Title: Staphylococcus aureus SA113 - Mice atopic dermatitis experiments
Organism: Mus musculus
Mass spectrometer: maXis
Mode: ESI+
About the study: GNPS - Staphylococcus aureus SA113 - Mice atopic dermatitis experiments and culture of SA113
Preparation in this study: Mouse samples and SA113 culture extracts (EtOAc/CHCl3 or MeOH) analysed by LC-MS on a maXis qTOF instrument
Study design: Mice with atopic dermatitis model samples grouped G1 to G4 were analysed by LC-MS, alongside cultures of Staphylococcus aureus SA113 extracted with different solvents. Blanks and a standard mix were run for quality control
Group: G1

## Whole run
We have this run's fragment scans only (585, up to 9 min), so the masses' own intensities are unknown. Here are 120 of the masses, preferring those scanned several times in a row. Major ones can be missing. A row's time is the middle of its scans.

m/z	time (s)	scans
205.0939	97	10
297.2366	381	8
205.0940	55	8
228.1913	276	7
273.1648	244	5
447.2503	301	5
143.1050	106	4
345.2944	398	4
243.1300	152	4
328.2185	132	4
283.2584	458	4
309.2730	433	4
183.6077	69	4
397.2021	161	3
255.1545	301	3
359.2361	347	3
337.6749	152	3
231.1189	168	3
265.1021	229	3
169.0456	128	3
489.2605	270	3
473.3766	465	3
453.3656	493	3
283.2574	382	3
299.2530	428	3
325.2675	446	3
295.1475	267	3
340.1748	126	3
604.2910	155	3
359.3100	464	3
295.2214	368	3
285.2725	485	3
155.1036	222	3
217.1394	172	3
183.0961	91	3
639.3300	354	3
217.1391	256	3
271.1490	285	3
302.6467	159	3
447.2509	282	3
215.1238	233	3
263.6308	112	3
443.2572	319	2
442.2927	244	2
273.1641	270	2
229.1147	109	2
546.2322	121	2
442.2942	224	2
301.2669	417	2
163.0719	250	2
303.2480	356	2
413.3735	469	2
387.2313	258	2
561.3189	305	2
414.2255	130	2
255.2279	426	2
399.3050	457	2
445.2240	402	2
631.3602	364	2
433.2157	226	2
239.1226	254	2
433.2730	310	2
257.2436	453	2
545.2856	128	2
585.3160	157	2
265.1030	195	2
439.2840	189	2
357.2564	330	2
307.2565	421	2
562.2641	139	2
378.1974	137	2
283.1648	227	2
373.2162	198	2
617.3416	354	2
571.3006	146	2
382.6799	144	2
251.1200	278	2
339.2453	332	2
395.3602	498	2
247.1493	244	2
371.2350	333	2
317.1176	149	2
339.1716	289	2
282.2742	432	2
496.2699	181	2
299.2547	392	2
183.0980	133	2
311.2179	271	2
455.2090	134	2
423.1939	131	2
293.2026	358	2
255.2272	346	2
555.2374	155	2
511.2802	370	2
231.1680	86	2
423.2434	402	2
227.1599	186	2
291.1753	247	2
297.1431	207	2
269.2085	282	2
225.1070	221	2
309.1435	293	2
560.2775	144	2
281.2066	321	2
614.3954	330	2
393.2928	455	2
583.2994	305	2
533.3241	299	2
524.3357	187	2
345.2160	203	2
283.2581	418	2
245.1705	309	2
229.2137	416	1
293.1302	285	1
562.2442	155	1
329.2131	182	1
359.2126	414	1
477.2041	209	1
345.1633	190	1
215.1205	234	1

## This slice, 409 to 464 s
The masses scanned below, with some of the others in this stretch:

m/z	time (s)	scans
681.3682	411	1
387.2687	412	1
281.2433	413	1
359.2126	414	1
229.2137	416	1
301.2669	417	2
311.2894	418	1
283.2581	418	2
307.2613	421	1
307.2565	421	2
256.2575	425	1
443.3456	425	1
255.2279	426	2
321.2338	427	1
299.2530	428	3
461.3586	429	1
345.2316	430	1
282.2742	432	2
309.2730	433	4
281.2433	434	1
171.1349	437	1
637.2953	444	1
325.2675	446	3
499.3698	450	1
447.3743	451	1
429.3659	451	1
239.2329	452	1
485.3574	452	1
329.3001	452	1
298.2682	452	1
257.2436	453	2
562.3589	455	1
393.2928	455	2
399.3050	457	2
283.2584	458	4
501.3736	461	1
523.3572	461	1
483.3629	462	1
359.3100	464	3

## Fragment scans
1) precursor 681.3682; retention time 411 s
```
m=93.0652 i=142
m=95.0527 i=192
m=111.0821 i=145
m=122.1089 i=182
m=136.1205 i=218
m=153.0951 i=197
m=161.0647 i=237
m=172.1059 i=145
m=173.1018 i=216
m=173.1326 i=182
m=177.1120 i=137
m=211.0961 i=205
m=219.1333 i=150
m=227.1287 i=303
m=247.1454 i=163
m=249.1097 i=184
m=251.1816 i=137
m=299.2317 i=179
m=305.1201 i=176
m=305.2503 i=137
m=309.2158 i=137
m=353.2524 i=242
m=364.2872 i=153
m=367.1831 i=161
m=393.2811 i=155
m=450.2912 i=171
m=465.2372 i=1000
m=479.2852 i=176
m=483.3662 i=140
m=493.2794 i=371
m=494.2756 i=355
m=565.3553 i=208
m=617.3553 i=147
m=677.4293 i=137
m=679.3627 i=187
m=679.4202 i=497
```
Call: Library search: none. No confident formula. Neutral losses: CH2O2 + H2O to 617.3553. Small ions: 111.0821 C7H11O+.

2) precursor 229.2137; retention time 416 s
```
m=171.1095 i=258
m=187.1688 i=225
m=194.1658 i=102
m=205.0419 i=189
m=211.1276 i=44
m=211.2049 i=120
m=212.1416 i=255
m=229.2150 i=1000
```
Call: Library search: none. No confident formula. Neutral losses: H2O to 211.2049, C3H6 to 187.1688.

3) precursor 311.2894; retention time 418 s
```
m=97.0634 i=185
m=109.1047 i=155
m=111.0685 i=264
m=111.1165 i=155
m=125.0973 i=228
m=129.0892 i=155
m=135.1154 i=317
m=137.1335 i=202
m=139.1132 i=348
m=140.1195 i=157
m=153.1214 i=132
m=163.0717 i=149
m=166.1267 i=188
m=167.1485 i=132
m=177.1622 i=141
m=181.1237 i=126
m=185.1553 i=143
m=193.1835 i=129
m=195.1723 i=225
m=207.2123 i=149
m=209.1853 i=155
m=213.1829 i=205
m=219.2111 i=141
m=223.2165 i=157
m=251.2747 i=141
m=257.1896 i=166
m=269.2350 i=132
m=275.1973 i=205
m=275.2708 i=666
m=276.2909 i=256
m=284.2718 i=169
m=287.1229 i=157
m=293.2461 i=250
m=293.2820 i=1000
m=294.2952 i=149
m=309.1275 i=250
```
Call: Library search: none. No confident formula. Neutral losses: H2O to 293.2820, 2 H2O to 275.2708. Small ions: 111.1165 C8H15+.

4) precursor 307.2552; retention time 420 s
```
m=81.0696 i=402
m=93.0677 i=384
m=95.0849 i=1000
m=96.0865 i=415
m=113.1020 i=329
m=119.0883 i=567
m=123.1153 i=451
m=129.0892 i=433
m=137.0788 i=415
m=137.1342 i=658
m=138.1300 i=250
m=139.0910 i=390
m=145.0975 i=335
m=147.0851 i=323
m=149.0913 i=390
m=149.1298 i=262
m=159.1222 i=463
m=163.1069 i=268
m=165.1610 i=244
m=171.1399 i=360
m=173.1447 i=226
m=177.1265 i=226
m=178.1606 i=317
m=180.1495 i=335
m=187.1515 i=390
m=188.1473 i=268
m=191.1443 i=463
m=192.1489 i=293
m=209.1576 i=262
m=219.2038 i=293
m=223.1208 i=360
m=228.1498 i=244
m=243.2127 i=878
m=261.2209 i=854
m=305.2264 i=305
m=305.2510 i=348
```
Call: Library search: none. No confident formula. Small ions: 163.1069 C6H15N2O3+.

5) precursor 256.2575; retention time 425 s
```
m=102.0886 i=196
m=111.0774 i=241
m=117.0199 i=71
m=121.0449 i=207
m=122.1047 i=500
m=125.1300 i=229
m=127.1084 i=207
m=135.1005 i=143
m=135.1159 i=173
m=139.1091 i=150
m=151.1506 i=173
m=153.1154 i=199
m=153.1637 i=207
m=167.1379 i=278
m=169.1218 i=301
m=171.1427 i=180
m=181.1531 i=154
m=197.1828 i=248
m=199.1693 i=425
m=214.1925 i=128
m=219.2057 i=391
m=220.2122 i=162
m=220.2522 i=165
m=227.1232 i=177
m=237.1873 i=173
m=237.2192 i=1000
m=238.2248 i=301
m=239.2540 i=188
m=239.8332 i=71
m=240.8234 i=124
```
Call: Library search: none. No confident formula.

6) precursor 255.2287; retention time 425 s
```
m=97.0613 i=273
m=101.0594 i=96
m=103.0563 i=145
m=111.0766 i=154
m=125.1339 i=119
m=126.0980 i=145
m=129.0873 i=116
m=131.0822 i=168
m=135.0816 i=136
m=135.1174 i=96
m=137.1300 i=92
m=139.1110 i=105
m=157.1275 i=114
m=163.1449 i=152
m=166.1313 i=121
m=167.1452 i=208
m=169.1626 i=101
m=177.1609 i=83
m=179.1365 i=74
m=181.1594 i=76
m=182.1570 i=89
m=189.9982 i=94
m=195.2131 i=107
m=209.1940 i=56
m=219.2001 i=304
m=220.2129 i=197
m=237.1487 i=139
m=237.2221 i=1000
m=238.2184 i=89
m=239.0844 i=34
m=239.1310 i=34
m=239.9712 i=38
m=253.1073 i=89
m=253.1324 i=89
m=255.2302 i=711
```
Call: Tentatively the lipid FA 16:1 (C16H30O2, [M+H]+).

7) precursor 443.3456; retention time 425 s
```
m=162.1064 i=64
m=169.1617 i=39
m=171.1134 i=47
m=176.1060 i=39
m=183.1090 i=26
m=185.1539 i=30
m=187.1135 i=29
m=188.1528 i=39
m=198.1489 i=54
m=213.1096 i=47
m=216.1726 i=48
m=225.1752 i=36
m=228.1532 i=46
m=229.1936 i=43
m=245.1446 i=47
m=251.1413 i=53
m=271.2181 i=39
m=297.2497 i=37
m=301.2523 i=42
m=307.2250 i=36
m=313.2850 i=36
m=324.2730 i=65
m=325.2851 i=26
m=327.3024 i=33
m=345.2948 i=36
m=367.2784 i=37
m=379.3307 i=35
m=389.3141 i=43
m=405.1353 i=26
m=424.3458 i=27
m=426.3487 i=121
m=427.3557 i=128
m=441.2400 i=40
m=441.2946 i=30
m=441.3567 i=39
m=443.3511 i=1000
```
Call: Tentative composition C29H47O3+. Another ion of the same compound would help confirm this.

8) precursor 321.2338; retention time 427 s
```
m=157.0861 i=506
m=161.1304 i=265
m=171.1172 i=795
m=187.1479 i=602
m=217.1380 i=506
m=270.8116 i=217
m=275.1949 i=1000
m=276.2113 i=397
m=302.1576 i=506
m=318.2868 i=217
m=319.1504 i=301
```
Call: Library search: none. Candidate ion formulas, none certain: C15H33N2O5+, score 0.09. Neutral losses: C2H6O to 275.1949.

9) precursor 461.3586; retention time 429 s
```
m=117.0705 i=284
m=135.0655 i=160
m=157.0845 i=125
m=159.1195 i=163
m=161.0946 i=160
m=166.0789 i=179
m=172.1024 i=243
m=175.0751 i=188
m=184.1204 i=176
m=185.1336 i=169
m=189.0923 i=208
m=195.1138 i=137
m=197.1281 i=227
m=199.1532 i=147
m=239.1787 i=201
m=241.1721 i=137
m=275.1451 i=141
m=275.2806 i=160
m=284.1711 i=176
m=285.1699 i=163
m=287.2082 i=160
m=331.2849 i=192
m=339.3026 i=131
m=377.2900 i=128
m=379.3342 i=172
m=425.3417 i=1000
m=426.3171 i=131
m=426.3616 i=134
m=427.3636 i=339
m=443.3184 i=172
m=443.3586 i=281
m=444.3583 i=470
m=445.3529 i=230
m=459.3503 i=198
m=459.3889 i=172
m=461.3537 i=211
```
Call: Tentative composition C29H49O4+.

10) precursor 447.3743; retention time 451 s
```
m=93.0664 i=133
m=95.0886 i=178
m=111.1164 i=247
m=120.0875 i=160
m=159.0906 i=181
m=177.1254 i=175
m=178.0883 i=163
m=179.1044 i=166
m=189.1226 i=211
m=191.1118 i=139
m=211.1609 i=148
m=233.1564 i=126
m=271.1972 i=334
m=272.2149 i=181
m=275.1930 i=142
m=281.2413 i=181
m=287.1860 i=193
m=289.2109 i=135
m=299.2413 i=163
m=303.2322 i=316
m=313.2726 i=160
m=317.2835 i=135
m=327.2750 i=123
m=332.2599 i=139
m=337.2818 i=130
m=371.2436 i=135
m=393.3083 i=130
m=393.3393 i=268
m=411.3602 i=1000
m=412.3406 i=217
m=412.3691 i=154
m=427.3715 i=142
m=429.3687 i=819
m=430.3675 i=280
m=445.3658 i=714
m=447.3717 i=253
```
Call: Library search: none. No confident formula. Neutral losses: H2O to 429.3687, HF to 427.3715, H2O + NH3 to 412.3406, 2 H2O to 411.3602. Small ions: 111.1164 C8H15+.

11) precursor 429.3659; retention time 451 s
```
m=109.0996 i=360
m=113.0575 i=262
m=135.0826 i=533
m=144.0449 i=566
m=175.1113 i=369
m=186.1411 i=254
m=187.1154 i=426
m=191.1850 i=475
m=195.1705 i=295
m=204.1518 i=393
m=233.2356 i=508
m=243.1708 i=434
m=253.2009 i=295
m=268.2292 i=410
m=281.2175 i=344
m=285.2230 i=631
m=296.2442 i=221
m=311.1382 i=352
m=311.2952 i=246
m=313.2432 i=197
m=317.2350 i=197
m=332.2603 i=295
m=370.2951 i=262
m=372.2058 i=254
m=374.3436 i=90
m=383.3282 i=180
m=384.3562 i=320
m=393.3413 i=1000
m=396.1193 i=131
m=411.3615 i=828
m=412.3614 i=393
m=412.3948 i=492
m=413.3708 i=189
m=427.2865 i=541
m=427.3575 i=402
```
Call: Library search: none. No confident formula. Neutral losses: H2O to 411.3615, C2H6O to 383.3282, C3H9N to 370.2951.

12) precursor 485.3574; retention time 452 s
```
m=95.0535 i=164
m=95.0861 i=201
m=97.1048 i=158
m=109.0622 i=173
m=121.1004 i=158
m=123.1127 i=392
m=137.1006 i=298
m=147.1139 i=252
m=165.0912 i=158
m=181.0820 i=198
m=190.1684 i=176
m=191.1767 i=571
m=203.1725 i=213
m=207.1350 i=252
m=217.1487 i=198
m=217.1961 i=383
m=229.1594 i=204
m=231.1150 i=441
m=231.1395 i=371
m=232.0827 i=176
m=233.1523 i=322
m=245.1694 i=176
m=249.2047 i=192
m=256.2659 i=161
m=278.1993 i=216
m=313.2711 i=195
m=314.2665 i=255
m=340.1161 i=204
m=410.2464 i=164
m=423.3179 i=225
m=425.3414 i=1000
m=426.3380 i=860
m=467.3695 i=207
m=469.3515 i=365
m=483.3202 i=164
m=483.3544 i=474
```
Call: Tentative composition C31H49O4+. Much of the strong signal is not assigned to this ion.

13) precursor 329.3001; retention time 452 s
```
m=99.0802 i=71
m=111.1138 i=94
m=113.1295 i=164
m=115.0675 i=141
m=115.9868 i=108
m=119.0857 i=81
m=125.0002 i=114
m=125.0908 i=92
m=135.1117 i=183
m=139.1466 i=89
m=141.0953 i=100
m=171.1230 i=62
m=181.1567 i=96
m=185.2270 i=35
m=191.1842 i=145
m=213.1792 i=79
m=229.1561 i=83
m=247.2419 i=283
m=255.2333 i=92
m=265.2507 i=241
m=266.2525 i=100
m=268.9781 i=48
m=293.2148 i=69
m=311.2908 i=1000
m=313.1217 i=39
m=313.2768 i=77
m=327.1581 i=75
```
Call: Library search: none. No confident formula. Neutral losses: H2O to 311.2908.

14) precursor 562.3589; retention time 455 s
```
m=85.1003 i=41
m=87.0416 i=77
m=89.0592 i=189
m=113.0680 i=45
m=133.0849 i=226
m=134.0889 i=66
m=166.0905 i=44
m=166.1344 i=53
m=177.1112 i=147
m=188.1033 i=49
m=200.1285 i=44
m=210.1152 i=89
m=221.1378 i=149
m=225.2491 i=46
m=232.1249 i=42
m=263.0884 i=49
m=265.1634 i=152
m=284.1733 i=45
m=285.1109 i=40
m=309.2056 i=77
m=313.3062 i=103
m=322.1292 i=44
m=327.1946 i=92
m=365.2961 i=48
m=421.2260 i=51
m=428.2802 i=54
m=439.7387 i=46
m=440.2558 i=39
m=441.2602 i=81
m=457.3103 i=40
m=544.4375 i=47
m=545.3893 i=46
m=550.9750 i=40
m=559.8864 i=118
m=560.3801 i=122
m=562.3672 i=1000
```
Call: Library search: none. No confident formula. Small ions: 89.0592 C4H9O2+, 85.1003 C6H13+. Often a marker: 89.0592 (polyethylene glycol unit); isomers are possible.

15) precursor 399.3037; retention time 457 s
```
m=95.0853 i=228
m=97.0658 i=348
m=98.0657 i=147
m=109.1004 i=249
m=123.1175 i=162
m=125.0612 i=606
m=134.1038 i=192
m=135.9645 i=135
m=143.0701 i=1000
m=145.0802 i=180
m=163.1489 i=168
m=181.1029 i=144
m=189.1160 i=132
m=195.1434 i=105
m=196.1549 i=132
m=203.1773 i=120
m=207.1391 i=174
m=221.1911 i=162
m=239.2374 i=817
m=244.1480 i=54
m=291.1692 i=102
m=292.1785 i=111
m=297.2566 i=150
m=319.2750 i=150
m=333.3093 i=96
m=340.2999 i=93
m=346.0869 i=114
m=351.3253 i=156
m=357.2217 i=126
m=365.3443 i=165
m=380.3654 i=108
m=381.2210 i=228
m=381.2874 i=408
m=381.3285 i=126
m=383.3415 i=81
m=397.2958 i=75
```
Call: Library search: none. Candidate ion formulas, none certain: C23H43O5+, score 0.14. Small ions: 163.1489 C12H19+, 125.0612 C7H9O2+, 123.1175 C9H15+.

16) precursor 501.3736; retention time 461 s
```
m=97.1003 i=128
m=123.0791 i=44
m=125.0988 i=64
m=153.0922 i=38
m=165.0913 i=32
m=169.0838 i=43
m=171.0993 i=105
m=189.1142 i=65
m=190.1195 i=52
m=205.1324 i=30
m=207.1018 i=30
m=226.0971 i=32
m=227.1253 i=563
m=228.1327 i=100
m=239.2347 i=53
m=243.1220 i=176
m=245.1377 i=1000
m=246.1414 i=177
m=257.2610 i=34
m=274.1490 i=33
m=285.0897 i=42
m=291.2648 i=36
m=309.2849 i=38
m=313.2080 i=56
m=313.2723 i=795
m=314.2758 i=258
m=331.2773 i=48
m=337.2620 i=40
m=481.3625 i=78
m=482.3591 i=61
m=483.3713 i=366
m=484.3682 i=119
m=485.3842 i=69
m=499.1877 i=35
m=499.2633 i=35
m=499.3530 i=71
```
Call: Tentative composition C28H53O7+.
Annotated peaks: 97.1003: C7H13+ | 123.0791: C8H11O+ | 189.1142: C9H17O4+ | 243.1220: C12H19O5+ | 245.1377: C12H21O5+ | 313.2723: C19H37O3+ | 483.3713: C28H51O6+ (H2O lost)

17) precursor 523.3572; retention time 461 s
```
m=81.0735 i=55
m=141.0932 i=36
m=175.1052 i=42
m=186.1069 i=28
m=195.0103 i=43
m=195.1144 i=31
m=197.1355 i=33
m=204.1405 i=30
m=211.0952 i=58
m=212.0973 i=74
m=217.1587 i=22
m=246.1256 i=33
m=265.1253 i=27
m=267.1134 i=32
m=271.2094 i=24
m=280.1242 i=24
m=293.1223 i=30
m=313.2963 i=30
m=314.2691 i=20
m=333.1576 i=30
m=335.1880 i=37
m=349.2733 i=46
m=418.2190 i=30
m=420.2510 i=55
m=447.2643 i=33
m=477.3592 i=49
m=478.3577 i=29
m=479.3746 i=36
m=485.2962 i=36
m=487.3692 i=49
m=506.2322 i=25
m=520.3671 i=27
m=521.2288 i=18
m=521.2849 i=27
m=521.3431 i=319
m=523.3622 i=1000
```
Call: Ion formula C28H52NaO7+; adduct and structure open. Another ion of the same compound would help confirm this.

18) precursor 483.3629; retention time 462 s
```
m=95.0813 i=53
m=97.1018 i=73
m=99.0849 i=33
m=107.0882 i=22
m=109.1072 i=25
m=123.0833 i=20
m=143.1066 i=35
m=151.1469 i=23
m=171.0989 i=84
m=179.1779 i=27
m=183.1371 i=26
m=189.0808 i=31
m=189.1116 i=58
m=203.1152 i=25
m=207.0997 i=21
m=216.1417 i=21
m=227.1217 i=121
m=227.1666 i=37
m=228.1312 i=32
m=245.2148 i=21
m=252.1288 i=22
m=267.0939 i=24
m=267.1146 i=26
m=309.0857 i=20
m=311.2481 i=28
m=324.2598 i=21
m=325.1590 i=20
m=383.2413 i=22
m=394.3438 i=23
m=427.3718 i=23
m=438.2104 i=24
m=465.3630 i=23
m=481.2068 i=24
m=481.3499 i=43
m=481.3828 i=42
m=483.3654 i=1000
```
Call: Ion formula C28H51O6+; adduct and structure open. Another ion of the same compound would help confirm this.

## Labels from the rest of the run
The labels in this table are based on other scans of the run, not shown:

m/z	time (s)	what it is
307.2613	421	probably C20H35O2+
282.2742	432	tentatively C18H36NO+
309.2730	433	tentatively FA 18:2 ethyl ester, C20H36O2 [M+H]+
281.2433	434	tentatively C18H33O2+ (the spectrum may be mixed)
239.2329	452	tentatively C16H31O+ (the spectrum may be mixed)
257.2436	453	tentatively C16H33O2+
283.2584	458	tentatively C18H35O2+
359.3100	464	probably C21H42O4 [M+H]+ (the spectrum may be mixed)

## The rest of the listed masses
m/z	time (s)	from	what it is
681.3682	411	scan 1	unlabelled
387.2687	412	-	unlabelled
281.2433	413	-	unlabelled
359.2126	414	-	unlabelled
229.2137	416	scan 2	unlabelled
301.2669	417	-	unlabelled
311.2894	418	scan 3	unlabelled
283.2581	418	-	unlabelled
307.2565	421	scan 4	unlabelled
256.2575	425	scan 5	unlabelled
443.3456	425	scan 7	tentatively C29H47O3+
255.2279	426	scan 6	tentatively FA 16:1, C16H30O2 [M+H]+
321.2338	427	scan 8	unlabelled
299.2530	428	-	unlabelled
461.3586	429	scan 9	tentatively C29H49O4+
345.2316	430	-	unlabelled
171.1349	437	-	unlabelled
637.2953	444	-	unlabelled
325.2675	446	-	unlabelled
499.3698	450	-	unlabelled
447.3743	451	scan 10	unlabelled
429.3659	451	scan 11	unlabelled
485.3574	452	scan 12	tentatively C31H49O4+ (the spectrum may be mixed)
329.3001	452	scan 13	unlabelled
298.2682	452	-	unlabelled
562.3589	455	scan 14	unlabelled
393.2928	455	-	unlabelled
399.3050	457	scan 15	unlabelled
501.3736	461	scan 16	tentatively C28H53O7+
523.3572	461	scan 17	probably C28H52NaO7+
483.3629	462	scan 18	probably C28H51O6+